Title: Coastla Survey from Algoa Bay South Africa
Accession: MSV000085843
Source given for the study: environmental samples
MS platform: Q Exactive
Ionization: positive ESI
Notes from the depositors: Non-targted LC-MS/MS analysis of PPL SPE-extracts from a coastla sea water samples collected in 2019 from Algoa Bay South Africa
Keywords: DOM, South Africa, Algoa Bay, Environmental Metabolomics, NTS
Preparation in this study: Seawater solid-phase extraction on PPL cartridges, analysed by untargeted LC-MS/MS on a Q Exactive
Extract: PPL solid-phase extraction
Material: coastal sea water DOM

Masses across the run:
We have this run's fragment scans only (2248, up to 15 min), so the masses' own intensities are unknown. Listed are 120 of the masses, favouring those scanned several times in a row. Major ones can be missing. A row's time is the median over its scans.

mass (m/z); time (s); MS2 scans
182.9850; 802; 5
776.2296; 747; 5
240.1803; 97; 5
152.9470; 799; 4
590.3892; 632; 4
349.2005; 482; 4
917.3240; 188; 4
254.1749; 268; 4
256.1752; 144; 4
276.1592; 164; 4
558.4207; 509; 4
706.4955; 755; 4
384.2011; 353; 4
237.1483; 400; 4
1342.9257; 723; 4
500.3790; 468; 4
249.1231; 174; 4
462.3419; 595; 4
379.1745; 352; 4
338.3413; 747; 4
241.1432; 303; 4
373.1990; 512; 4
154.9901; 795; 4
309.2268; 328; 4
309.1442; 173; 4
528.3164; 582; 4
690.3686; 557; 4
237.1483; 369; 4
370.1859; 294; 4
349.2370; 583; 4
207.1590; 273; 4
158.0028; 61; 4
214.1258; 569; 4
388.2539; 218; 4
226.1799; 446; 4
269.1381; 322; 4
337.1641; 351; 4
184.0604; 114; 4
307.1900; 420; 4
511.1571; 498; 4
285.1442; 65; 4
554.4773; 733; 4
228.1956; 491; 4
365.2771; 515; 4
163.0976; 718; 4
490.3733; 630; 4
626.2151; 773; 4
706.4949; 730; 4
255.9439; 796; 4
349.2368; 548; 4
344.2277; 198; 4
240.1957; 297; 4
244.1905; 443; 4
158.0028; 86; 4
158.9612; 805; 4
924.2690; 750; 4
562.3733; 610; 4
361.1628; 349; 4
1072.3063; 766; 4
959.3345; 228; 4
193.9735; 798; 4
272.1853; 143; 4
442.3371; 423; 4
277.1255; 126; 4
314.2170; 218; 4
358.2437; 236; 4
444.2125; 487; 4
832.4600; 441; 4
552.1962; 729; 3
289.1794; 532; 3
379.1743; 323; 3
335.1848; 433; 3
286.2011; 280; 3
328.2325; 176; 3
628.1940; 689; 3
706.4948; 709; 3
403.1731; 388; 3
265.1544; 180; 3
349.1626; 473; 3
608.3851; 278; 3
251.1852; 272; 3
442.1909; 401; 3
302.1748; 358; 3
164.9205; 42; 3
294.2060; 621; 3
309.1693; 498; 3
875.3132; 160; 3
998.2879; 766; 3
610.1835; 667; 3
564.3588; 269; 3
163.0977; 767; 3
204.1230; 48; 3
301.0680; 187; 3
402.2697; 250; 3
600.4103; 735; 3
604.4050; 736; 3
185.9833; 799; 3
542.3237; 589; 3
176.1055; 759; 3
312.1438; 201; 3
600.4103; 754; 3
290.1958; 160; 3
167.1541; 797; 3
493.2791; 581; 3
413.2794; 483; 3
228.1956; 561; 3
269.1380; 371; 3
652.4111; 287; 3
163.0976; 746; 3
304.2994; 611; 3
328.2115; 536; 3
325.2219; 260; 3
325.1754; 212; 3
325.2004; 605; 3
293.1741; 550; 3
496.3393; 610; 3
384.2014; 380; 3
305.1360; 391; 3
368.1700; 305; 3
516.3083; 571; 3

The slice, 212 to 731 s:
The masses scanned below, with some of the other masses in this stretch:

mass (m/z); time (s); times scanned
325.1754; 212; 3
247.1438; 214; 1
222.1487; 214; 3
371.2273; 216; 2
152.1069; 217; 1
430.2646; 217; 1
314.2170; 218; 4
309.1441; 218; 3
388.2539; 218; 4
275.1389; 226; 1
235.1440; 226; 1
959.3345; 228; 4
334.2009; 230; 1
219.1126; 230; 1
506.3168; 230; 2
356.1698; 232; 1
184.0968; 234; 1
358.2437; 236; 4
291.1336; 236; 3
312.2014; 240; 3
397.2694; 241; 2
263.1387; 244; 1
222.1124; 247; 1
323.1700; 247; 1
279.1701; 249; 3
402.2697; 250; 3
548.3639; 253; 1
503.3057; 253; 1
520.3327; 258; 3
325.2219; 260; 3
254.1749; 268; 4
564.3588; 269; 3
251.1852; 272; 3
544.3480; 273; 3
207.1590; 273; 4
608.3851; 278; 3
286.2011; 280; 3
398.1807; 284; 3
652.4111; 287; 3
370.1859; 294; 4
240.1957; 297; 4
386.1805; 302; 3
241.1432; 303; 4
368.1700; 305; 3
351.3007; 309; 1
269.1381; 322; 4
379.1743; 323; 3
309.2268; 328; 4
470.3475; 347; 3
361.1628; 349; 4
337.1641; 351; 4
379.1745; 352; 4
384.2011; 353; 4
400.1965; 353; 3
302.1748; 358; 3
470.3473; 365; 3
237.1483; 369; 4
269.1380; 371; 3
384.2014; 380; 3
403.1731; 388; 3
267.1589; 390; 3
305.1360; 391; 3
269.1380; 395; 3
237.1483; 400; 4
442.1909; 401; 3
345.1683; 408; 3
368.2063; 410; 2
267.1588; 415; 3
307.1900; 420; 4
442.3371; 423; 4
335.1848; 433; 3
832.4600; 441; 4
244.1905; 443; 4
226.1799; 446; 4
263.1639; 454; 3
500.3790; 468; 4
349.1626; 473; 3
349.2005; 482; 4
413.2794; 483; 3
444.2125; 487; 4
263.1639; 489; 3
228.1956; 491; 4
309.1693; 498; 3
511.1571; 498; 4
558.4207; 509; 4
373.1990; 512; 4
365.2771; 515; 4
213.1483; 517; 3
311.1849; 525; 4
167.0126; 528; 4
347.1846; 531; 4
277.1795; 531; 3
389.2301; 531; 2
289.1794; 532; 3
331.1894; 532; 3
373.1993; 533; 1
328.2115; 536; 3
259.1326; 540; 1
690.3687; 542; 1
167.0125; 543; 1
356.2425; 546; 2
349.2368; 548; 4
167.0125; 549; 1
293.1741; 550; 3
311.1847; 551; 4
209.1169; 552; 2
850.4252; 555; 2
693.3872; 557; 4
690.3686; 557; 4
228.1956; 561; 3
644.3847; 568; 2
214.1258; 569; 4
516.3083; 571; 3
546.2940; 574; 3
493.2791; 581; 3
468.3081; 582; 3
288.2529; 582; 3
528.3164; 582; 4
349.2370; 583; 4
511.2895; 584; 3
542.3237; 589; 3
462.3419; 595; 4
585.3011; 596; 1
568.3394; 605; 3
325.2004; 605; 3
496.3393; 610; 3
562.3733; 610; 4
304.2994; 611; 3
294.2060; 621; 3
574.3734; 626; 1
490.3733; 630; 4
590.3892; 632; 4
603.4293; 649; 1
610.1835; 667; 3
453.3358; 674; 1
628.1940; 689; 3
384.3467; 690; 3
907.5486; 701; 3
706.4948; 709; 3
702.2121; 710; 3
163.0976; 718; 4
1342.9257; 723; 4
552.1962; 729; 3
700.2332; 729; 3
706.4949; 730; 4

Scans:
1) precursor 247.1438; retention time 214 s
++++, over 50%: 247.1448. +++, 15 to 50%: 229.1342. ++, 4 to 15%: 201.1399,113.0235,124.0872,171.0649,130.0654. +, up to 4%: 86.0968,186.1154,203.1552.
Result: Assigned product ions: 229.1342 C14H17N2O+, 201.1399 C13H17N2+, 130.0654 C9H8N+, 86.0968 C5H12N+. Composition C14H19N2O2+; not identified further.

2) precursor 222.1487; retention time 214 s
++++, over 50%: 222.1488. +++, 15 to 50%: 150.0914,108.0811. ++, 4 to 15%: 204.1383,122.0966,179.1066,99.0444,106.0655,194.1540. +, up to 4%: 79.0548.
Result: Assigned ions: 204.1383 C13H18NO+, 150.0914 C9H12NO+, 108.0811 C7H10N+. Composition C13H20NO2+; not identified further.

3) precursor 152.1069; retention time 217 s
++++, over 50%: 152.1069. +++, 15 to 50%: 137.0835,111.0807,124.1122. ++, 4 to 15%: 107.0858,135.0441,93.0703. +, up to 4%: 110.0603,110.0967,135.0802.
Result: Composition C9H14NO+; not identified further.

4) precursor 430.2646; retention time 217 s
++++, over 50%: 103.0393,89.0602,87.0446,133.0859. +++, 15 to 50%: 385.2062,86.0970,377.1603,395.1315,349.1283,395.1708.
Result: Fragment formulas: 133.0859 C6H13O3+, 103.0393 C4H7O3+, 89.0602 C4H9O2+, 87.0446 C4H7O2+. Composition C18H40NO10+; not identified further.

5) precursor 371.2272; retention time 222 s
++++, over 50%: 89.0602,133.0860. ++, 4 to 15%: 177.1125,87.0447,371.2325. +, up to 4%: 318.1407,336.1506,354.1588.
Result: Fragments: 177.1125 C8H17O4+, 133.0860 C6H13O3+, 89.0602 C4H9O2+. C16H34O9, seen as [M+H]+; assigned to Octaethylene glycol, OCCOCCOCCOCCOCCOCCOCCOCCO. Likely class: Organooxygen compounds.
Structure candidates for C16H34O9 [M+H]+, most likely first:
  Octaethylene glycol, OCCOCCOCCOCCOCCOCCOCCOCCO: 0.90
  something else: 0.10

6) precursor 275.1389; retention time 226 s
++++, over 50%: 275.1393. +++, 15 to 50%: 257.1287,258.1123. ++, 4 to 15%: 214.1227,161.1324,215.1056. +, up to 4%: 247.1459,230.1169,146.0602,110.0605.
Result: Composition C15H19N2O3+; not identified further.

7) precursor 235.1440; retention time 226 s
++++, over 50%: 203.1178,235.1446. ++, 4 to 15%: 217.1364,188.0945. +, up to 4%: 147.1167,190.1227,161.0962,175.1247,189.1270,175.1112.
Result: Composition C13H19N2O2+; not identified further.

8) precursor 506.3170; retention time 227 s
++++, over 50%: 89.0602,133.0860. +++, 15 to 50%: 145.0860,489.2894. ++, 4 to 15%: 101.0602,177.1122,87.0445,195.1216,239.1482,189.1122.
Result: Level 3: related to the [M+NH4]+ ion of undecaethylene glycol, OCCOCCOCCOCCOCCOCCOCCOCCOCCOCCOCCO, with -CH2 (-14.0157 Da). So [M+NH4]+ of C21H44O12. The link is tentative.

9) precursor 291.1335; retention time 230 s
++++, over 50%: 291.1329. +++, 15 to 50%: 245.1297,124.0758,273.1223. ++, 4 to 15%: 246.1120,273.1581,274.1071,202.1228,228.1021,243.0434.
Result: Assigned ions: 274.1071 C15H16NO4+, 245.1297 C14H17N2O2+, 124.0758 C7H10NO+. Composition C15H19N2O4+; not identified further.

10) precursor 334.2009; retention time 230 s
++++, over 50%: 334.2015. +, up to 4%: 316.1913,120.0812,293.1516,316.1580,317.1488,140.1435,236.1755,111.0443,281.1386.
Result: Composition C19H28NO4+; not identified further.
Structure candidates for C19H27NO4 [M+H]+, most likely first:
  Drotebanol, COc1ccc2c(c1OC)C13CCN(C)C(C2)C1(O)CCC(O)C3: 0.07
  CC12CCC(=O)NC1CC(=O)C1C2CCC2(C)C(C(=O)O)CCC12: 0.05
  something else: 0.88

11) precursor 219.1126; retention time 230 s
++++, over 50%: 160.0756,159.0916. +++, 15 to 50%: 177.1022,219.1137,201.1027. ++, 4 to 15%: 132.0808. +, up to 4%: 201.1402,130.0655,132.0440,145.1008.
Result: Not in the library, but it fragments like C5:0 Serotonin (CCCCC(=O)NCCc1c[nH]c2ccc(O)cc12) offset by -42.0470 = -C3H6. Likely C12H14N2O2, observed as [M+H]+. The formula is firmer than the structure.

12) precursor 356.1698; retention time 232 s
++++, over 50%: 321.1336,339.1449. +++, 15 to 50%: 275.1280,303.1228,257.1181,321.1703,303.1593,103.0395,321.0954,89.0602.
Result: Fragments: 339.1449 C17H23O7+, 321.1336 C17H21O6+, 275.1280 C16H19O4+. Composition C17H26NO7+; not identified further.

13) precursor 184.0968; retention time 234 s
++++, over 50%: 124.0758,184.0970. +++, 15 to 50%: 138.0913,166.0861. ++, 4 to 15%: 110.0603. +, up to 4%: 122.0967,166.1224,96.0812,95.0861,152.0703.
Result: Peaks explained: 166.0861 C9H12NO2+, 138.0913 C8H12NO+, 124.0758 C7H10NO+, 110.0603 C6H8NO+. Composition C9H14NO3+; not identified further.

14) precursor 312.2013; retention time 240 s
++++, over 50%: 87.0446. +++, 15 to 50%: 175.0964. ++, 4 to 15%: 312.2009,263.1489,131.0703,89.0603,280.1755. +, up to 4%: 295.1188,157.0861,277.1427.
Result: Ion C13H30NO7+, likely [M+NH4]+ of C13H26O7; structure open. Likely class: Organooxygen compounds.
Structure candidates for C13H26O7 [M+NH4]+, most likely first:
  COCCOCCOCCOCCOCCOC(C)=O: 0.18
  2-methoxy-1,4,7,10,13,16-hexaoxacyclooctadecane, COC1COCCOCCOCCOCCOCCO1: 0.07
  COCCOCCOCCOCCOCCOCC=O: 0.03
  something else: 0.72

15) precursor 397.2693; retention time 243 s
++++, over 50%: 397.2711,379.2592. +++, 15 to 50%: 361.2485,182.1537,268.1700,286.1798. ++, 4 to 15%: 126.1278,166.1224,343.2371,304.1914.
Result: Losses from the precursor: H2O to 379.2592, 2 H2O to 361.2485. Ion C21H37N2O5+, likely [M+H]+ of C21H36N2O5; structure open.

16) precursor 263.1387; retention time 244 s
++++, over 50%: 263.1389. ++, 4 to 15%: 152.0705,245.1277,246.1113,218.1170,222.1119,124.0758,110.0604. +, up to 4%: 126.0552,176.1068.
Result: Composition C14H19N2O3+; not identified further.

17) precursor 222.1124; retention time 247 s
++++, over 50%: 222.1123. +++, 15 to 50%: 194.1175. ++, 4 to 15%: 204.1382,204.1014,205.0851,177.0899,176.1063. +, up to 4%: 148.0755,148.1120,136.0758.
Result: Composition C12H16NO3+; not identified further.

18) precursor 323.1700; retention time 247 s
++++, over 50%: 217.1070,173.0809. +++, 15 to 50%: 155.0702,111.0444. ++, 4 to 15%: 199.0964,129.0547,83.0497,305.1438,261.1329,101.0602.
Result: Composition C14H27O8+; not identified further. Likely class: Fatty Acyls.

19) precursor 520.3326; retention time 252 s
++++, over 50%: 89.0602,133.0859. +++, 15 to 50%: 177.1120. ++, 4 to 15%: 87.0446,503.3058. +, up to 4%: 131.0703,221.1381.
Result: Assigned ions: 133.0859 C6H13O3+, 89.0602 C4H9O2+. Level 2: undecaethylene glycol | C22H46O12 | [M+NH4]+ | C(COCCOCCOCCO)OCCOCCOCCOCCOCCOCCOCCO. Compound class: Organic oxygen compounds > Organooxygen compounds.

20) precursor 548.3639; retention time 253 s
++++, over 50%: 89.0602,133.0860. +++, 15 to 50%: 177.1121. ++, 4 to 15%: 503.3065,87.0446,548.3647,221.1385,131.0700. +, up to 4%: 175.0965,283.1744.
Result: Peaks explained: 133.0860 C6H13O3+, 89.0602 C4H9O2+. Ion C24H54NO12+, likely [M+NH4]+ of C24H50O12; structure open. Likely class: Organooxygen compounds.
Structure candidates for C24H50O12 [M+NH4]+, most likely first:
  CCOCCOCCOCCOCCOCCOCCOCCOCCOCCOCCOCCO (in silico): 0.13
  something else: 0.87

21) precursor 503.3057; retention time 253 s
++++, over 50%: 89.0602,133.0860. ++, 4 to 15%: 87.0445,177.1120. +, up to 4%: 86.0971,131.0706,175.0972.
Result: Comes out with scan 19, and together they fit one molecule, C22H46O12, as [M+NH4]+ there and [M+H]+ here. Putatively undecaethylene glycol (C22H46O12, [M+H]+): OCCOCCOCCOCCOCCOCCOCCOCCOCCOCCOCCO. (Organic oxygen compounds > Organooxygen compounds)

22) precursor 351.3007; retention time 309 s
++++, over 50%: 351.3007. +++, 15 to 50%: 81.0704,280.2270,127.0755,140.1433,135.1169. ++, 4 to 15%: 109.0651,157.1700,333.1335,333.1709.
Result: Low-mass fragments fit 140.1433 C9H18N+, 135.1169 C10H15+, 127.0755 C7H11O2+, 109.0651 C7H9O+, 81.0704 C6H9+. Ranked ion formulas (unconfirmed): C21H39N2O2+ 0.88. Top candidate: [M+H]+ of C21H38N2O2. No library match.

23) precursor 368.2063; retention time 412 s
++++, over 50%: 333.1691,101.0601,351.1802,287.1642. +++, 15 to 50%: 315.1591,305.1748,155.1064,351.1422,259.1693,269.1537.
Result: Losses from the precursor: NH3 to 351.1802, H2O + NH3 to 333.1691. Fragment formulas: 351.1802 C19H27O6+, 315.1591 C19H23O4+, 305.1748 C18H25O4+, 287.1642 C18H23O3+, 155.1064 C9H15O2+, 101.0601 C5H9O2+. Ion C19H30NO6+, likely [M+NH4]+ of C19H26O6; structure open.

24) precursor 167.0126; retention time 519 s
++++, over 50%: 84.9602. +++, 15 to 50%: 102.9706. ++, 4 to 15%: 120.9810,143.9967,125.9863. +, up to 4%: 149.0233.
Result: Reads as inorganic or metal-containing ion.

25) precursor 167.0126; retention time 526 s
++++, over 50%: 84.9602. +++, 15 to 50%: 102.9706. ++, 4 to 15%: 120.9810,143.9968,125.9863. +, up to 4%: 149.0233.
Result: Reads as inorganic or metal-containing ion.

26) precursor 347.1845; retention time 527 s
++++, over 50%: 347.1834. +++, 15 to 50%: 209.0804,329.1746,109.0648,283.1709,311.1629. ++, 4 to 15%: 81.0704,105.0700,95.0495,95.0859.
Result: Losses from the precursor: H2O to 329.1746. Low-mass fragments fit 109.0648 C7H9O+, 105.0700 C8H9+, 95.0859 C7H11+, 95.0495 C6H7O+, 81.0704 C6H9+. Formula: undetermined. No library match.

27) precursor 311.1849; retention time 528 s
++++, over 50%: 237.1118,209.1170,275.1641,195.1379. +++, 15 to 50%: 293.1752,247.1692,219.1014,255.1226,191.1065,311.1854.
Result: Losses from the precursor: H2O to 293.1752, 2 H2O to 275.1641, C4H8 to 255.1226, CH2O2 + H2O to 247.1692. Peaks explained: 275.1641 C17H23O3+, 237.1118 C13H17O4+, 209.1170 C12H17O3+, 195.1379 C12H19O2+. Ion C17H27O5+, likely [M+H]+ of C17H26O5; structure open.

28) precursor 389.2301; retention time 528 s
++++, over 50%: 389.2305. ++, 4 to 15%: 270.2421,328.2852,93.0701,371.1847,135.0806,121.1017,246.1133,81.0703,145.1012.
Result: Low-mass fragments fit 145.1012 C11H13+, 135.0806 C9H11O+, 121.1017 C9H13+, 93.0701 C7H9+, 81.0703 C6H9+. Formula: undetermined. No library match.

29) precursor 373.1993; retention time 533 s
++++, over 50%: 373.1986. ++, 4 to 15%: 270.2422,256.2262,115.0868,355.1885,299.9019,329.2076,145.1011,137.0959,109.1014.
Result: Low-mass fragments fit 145.1011 C11H13+, 137.0959 C9H13O+, 115.0868 C5H11N2O+, 109.1014 C8H13+. Formula: undetermined. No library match.

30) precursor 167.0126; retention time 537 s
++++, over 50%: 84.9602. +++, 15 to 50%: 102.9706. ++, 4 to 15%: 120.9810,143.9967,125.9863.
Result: Reads as inorganic or metal-containing ion.

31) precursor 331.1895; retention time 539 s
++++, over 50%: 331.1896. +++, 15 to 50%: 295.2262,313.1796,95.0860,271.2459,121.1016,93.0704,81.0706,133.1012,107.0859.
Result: Losses from the precursor: H2O to 313.1796. Composition C20H27O4+; not identified further.

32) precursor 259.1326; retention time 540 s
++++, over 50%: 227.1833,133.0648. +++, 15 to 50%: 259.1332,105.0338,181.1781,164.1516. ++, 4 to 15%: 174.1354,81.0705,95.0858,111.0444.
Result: Composition C16H19O3+; not identified further. A better scan would help confirm this.

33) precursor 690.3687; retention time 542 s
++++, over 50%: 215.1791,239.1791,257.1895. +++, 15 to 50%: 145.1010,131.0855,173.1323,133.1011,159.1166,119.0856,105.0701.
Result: Assigned product ions: 239.1791 C18H23+, 215.1791 C16H23+, 173.1323 C13H17+, 145.1010 C11H13+, 133.1011 C10H13+, 131.0855 C10H11+. Tentative composition C33H56NO14+.

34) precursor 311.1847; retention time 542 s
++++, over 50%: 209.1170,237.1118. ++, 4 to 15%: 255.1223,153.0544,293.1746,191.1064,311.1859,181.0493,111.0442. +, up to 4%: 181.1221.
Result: Losses from the precursor: C4H8 to 255.1223. Tentative composition C17H27O5+.

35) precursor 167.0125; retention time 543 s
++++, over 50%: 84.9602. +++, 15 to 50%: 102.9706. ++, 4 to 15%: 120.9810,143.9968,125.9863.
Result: Reads as inorganic or metal-containing ion.

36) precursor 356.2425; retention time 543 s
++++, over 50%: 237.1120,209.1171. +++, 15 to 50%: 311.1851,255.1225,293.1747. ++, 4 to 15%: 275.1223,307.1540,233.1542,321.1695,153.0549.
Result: Losses from the precursor: C2H7N to 311.1851. Assigned product ions: 311.1851 C17H27O5+, 293.1747 C17H25O4+, 255.1225 C13H19O5+, 209.1171 C12H17O3+, 153.0549 C8H9O3+. Ion C19H34NO5+, likely [M+NH4]+ of C19H30O5; structure open.

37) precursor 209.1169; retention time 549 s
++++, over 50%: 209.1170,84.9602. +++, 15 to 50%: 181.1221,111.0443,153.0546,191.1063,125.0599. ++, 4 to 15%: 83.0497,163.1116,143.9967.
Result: Losses from the precursor: H2O to 191.1063, CO to 181.1221, CH2O2 to 163.1116, C4H8 to 153.0546. Fragments: 181.1221 C11H17O2+, 153.0546 C8H9O3+, 111.0443 C6H7O2+. Composition C12H17O3+; not identified further.

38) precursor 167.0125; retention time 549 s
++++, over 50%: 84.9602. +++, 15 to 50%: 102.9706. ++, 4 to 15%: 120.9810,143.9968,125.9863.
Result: Reads as inorganic or metal-containing ion.

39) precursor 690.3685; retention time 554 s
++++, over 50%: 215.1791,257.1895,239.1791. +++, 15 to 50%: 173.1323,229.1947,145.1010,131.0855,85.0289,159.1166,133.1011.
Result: Tentative composition C33H56NO14+.

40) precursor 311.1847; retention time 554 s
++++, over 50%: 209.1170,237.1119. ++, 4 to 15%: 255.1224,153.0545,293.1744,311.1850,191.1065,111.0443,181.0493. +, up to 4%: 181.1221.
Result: Losses from the precursor: C4H8 to 255.1224. Assigned ions: 255.1224 C13H19O5+, 237.1119 C13H17O4+, 209.1170 C12H17O3+, 153.0545 C8H9O3+. Ion C17H27O5+, likely [M+H]+ of C17H26O5; structure open.

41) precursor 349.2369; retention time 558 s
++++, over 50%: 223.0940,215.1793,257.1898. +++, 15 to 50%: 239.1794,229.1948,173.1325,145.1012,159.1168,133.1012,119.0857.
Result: Composition C21H33O4+; not identified further.

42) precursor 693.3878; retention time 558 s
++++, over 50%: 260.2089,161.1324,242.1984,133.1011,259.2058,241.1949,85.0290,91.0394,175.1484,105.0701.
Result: Low-mass fragments fit 161.1324 C12H17+, 133.1011 C10H13+, 105.0701 C8H9+, 91.0394 C3H7O3+, 85.0290 C4H5O2+. Formula: undetermined. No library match.

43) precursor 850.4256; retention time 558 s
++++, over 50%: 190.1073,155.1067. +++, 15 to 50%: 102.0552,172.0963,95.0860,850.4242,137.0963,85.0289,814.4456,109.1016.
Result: Low-mass fragments fit 155.1067 C9H15O2+, 137.0963 C9H13O+, 102.0552 C4H8NO2+, 95.0860 C7H11+, 85.0289 C4H5O2+. Formula: undetermined. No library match.

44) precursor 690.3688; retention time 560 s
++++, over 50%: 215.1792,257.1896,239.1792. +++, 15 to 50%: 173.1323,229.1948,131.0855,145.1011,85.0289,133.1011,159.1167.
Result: Peaks explained: 257.1896 C18H25O+, 215.1792 C16H23+. Tentative composition C33H56NO14+.

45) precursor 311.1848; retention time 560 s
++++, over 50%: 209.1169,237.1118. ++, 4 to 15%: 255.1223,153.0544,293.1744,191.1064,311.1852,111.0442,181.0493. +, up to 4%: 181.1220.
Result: Losses from the precursor: C4H8 to 255.1223. Assigned ions: 237.1118 C13H17O4+, 209.1169 C12H17O3+, 191.1064 C12H15O2+, 153.0544 C8H9O3+. Ion C17H27O5+, likely [M+H]+ of C17H26O5; structure open.

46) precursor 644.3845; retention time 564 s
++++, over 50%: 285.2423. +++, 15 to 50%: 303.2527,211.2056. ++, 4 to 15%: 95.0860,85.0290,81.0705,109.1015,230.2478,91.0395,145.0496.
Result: Assigned ions: 303.2527 C17H35O4+, 285.2423 C17H33O3+, 211.2056 C14H27O+. Tentative composition C29H58NO14+.

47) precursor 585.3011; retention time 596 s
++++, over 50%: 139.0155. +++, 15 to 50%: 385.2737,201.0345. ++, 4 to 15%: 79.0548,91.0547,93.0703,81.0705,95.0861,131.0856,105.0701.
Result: Low-mass fragments fit 95.0861 C7H11+, 93.0703 C7H9+, 91.0547 C7H7+, 81.0705 C6H9+, 79.0548 C6H7+. Ranked ion formulas (unconfirmed): C26H50O12P+ 0.32; C31H46NaO9+ 0.15. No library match.

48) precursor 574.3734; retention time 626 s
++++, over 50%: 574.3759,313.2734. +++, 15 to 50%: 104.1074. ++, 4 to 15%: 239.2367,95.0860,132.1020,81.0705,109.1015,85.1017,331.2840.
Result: Fragments: 313.2734 C19H37O3+, 239.2367 C16H31O+, 132.1020 C6H14NO2+, 104.1074 C5H14NO+, 95.0860 C7H11+, 81.0705 C6H9+. Tentative composition C33H52NO7+.

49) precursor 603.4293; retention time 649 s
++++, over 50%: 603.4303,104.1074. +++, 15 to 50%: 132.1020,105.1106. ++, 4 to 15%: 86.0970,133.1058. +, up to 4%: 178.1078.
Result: Low-mass fragments fit 132.1020 C6H14NO2+, 104.1074 C5H14NO+, 86.0970 C5H12N+. Formula: undetermined. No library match.

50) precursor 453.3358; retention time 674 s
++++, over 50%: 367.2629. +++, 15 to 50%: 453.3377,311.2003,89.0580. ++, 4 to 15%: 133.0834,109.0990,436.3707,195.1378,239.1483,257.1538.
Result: Composition C30H45O3+; not identified further. A better scan would help confirm this.
Structure candidates for C30H46O4 [M+H-H2O]+, most likely first:
  enoxolone, CC1(C(=O)O)CCC2(C)CCC3(C)C(=CC(=O)C4C5(C)CCC(O)C(C)(C)C5CCC43C)C2C1: 0.11
  something else: 0.89

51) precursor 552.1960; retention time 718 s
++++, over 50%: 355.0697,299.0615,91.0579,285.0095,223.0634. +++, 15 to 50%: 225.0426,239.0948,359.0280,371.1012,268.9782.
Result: Reads as siloxane background ion.

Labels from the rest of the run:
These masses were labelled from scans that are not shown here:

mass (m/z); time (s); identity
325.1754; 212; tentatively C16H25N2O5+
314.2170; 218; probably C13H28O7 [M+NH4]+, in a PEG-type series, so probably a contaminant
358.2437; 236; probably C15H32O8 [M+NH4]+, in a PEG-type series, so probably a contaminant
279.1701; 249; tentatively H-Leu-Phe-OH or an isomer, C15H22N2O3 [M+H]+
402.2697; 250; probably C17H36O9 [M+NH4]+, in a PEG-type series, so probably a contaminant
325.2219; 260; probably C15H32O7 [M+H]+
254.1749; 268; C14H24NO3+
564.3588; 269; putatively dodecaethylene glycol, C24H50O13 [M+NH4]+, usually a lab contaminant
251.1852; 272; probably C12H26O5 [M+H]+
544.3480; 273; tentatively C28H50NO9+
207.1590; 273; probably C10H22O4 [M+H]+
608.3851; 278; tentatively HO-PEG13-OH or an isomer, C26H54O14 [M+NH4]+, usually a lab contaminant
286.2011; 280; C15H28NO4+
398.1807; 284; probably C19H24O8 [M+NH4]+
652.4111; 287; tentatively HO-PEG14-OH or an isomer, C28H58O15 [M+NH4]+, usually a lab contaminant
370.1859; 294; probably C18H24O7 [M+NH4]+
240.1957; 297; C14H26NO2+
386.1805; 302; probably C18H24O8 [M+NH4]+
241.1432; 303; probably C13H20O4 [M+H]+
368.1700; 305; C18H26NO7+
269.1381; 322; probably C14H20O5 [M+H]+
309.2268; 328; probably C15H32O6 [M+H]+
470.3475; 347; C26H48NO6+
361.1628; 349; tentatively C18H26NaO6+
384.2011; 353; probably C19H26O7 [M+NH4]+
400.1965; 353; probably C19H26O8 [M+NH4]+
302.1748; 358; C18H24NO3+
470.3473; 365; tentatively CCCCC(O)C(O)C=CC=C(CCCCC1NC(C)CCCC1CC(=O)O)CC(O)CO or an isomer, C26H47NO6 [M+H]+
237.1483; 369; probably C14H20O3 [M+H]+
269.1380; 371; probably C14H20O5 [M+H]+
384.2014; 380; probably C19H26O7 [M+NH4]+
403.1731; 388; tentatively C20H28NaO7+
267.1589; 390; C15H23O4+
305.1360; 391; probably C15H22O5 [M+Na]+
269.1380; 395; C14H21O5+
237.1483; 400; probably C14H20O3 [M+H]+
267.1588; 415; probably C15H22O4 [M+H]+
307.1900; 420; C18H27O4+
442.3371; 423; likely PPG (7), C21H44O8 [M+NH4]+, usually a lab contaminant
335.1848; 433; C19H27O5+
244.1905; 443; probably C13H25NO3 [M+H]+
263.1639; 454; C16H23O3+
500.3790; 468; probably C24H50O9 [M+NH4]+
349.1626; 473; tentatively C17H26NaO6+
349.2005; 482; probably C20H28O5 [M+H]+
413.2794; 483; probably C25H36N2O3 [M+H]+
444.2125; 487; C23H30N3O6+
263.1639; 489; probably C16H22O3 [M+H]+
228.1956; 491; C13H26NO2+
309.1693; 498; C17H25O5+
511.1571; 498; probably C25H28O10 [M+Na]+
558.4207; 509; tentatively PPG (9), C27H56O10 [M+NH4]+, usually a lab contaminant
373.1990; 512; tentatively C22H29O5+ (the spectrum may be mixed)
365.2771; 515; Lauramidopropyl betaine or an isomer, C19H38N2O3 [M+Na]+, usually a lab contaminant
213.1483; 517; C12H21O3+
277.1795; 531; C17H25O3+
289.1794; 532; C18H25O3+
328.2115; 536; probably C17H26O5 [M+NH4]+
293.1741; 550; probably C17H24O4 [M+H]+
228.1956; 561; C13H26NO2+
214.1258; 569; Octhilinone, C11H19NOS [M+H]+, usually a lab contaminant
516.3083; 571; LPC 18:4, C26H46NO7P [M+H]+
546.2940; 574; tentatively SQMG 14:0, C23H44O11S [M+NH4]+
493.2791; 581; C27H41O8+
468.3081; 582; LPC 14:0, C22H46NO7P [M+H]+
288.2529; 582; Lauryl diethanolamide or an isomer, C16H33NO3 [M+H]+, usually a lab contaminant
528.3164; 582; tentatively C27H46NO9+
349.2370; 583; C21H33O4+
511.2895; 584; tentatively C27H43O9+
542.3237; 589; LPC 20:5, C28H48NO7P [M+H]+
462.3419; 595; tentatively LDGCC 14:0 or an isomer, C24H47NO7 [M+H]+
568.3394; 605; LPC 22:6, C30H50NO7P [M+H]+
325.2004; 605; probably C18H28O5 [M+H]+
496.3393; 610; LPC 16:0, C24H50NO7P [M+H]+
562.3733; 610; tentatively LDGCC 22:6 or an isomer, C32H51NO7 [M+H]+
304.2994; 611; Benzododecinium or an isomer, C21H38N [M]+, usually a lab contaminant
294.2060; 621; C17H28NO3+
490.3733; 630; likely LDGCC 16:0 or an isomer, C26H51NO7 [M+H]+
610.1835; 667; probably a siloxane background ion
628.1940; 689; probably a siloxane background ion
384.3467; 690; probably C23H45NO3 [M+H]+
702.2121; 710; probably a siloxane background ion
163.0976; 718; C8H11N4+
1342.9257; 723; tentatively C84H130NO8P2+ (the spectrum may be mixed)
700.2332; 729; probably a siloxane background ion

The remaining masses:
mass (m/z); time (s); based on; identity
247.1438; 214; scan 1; C14H19N2O2+
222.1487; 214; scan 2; C13H20NO2+
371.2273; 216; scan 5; Octaethylene glycol, C16H34O9 [M+H]+, usually a lab contaminant
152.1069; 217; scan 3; C9H14NO+
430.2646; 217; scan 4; C18H40NO10+
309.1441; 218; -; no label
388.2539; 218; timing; probably [M+NH4]+ of the molecule that gives 371.2273 (Octaethylene glycol), usually a lab contaminant
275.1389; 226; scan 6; C15H19N2O3+
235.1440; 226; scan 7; C13H19N2O2+
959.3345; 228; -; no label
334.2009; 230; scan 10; C19H28NO4+
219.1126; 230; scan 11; probably C12H14N2O2 [M+H]+
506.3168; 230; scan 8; probably C21H44O12 [M+NH4]+, in a PEG-type series, so probably a contaminant
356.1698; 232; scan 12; C17H26NO7+
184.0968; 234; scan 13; C9H14NO3+
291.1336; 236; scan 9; C15H19N2O4+
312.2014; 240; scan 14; probably C13H26O7 [M+NH4]+
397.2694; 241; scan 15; probably C21H36N2O5 [M+H]+
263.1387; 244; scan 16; C14H19N2O3+
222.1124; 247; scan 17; C12H16NO3+
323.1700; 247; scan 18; C14H27O8+
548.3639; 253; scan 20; probably C24H50O12 [M+NH4]+, in a PEG-type series, so probably a contaminant
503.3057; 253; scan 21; putatively undecaethylene glycol, C22H46O12 [M+H]+, usually a lab contaminant
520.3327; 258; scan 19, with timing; probably [M+NH4]+ of the molecule that gives 503.3057 (putatively undecaethylene glycol), usually a lab contaminant
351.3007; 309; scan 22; no label
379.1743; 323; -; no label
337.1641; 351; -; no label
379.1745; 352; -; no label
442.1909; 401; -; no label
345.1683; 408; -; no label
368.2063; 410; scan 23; probably C19H26O6 [M+NH4]+
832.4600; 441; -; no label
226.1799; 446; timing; probably [M+H-H2O]+ of the molecule that gives 244.1905 (C13H25NO3)
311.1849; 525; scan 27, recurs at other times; probably C17H26O5 [M+H]+ (perhaps background, or a peak's tail)
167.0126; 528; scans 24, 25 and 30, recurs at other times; probably an inorganic or metal-containing ion (perhaps background, or a peak's tail)
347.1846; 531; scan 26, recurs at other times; no label (perhaps background, or a peak's tail)
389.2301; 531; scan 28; no label
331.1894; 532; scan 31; C20H27O4+
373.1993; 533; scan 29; no label
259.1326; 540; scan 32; probably C16H19O3+
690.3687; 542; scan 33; tentatively C33H56NO14+
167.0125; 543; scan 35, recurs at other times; probably an inorganic or metal-containing ion (perhaps background, or a peak's tail)
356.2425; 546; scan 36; probably C19H30O5 [M+NH4]+
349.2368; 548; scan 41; C21H33O4+
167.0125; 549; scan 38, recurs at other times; probably an inorganic or metal-containing ion (perhaps background, or a peak's tail)
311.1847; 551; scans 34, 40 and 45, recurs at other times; probably C17H26O5 [M+H]+ (perhaps background, or a peak's tail)
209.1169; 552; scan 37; C12H17O3+
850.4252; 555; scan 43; no label
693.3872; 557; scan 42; no label
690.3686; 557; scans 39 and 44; tentatively C33H56NO14+
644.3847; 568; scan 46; tentatively C29H58NO14+
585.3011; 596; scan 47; no label
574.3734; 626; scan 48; tentatively C33H52NO7+
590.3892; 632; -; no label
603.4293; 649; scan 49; no label
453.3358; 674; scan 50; probably C30H45O3+
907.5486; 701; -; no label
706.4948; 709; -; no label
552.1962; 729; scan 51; probably a siloxane background ion
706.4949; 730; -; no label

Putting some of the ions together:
- At 216 s, 2 masses probably come from one molecule, Octaethylene glycol (C16H34O9), usually a lab contaminant: 371.2273 [M+H]+ and 388.2539 [M+NH4]+.
- At 253 s, 2 masses probably come from one molecule, putatively undecaethylene glycol (C22H46O12), usually a lab contaminant: 503.3057 [M+H]+ and 520.3327 [M+NH4]+.
- At 443 s, 2 masses probably come from one molecule, C13H25NO3: 244.1905 [M+H]+ and 226.1799 [M+H-H2O]+.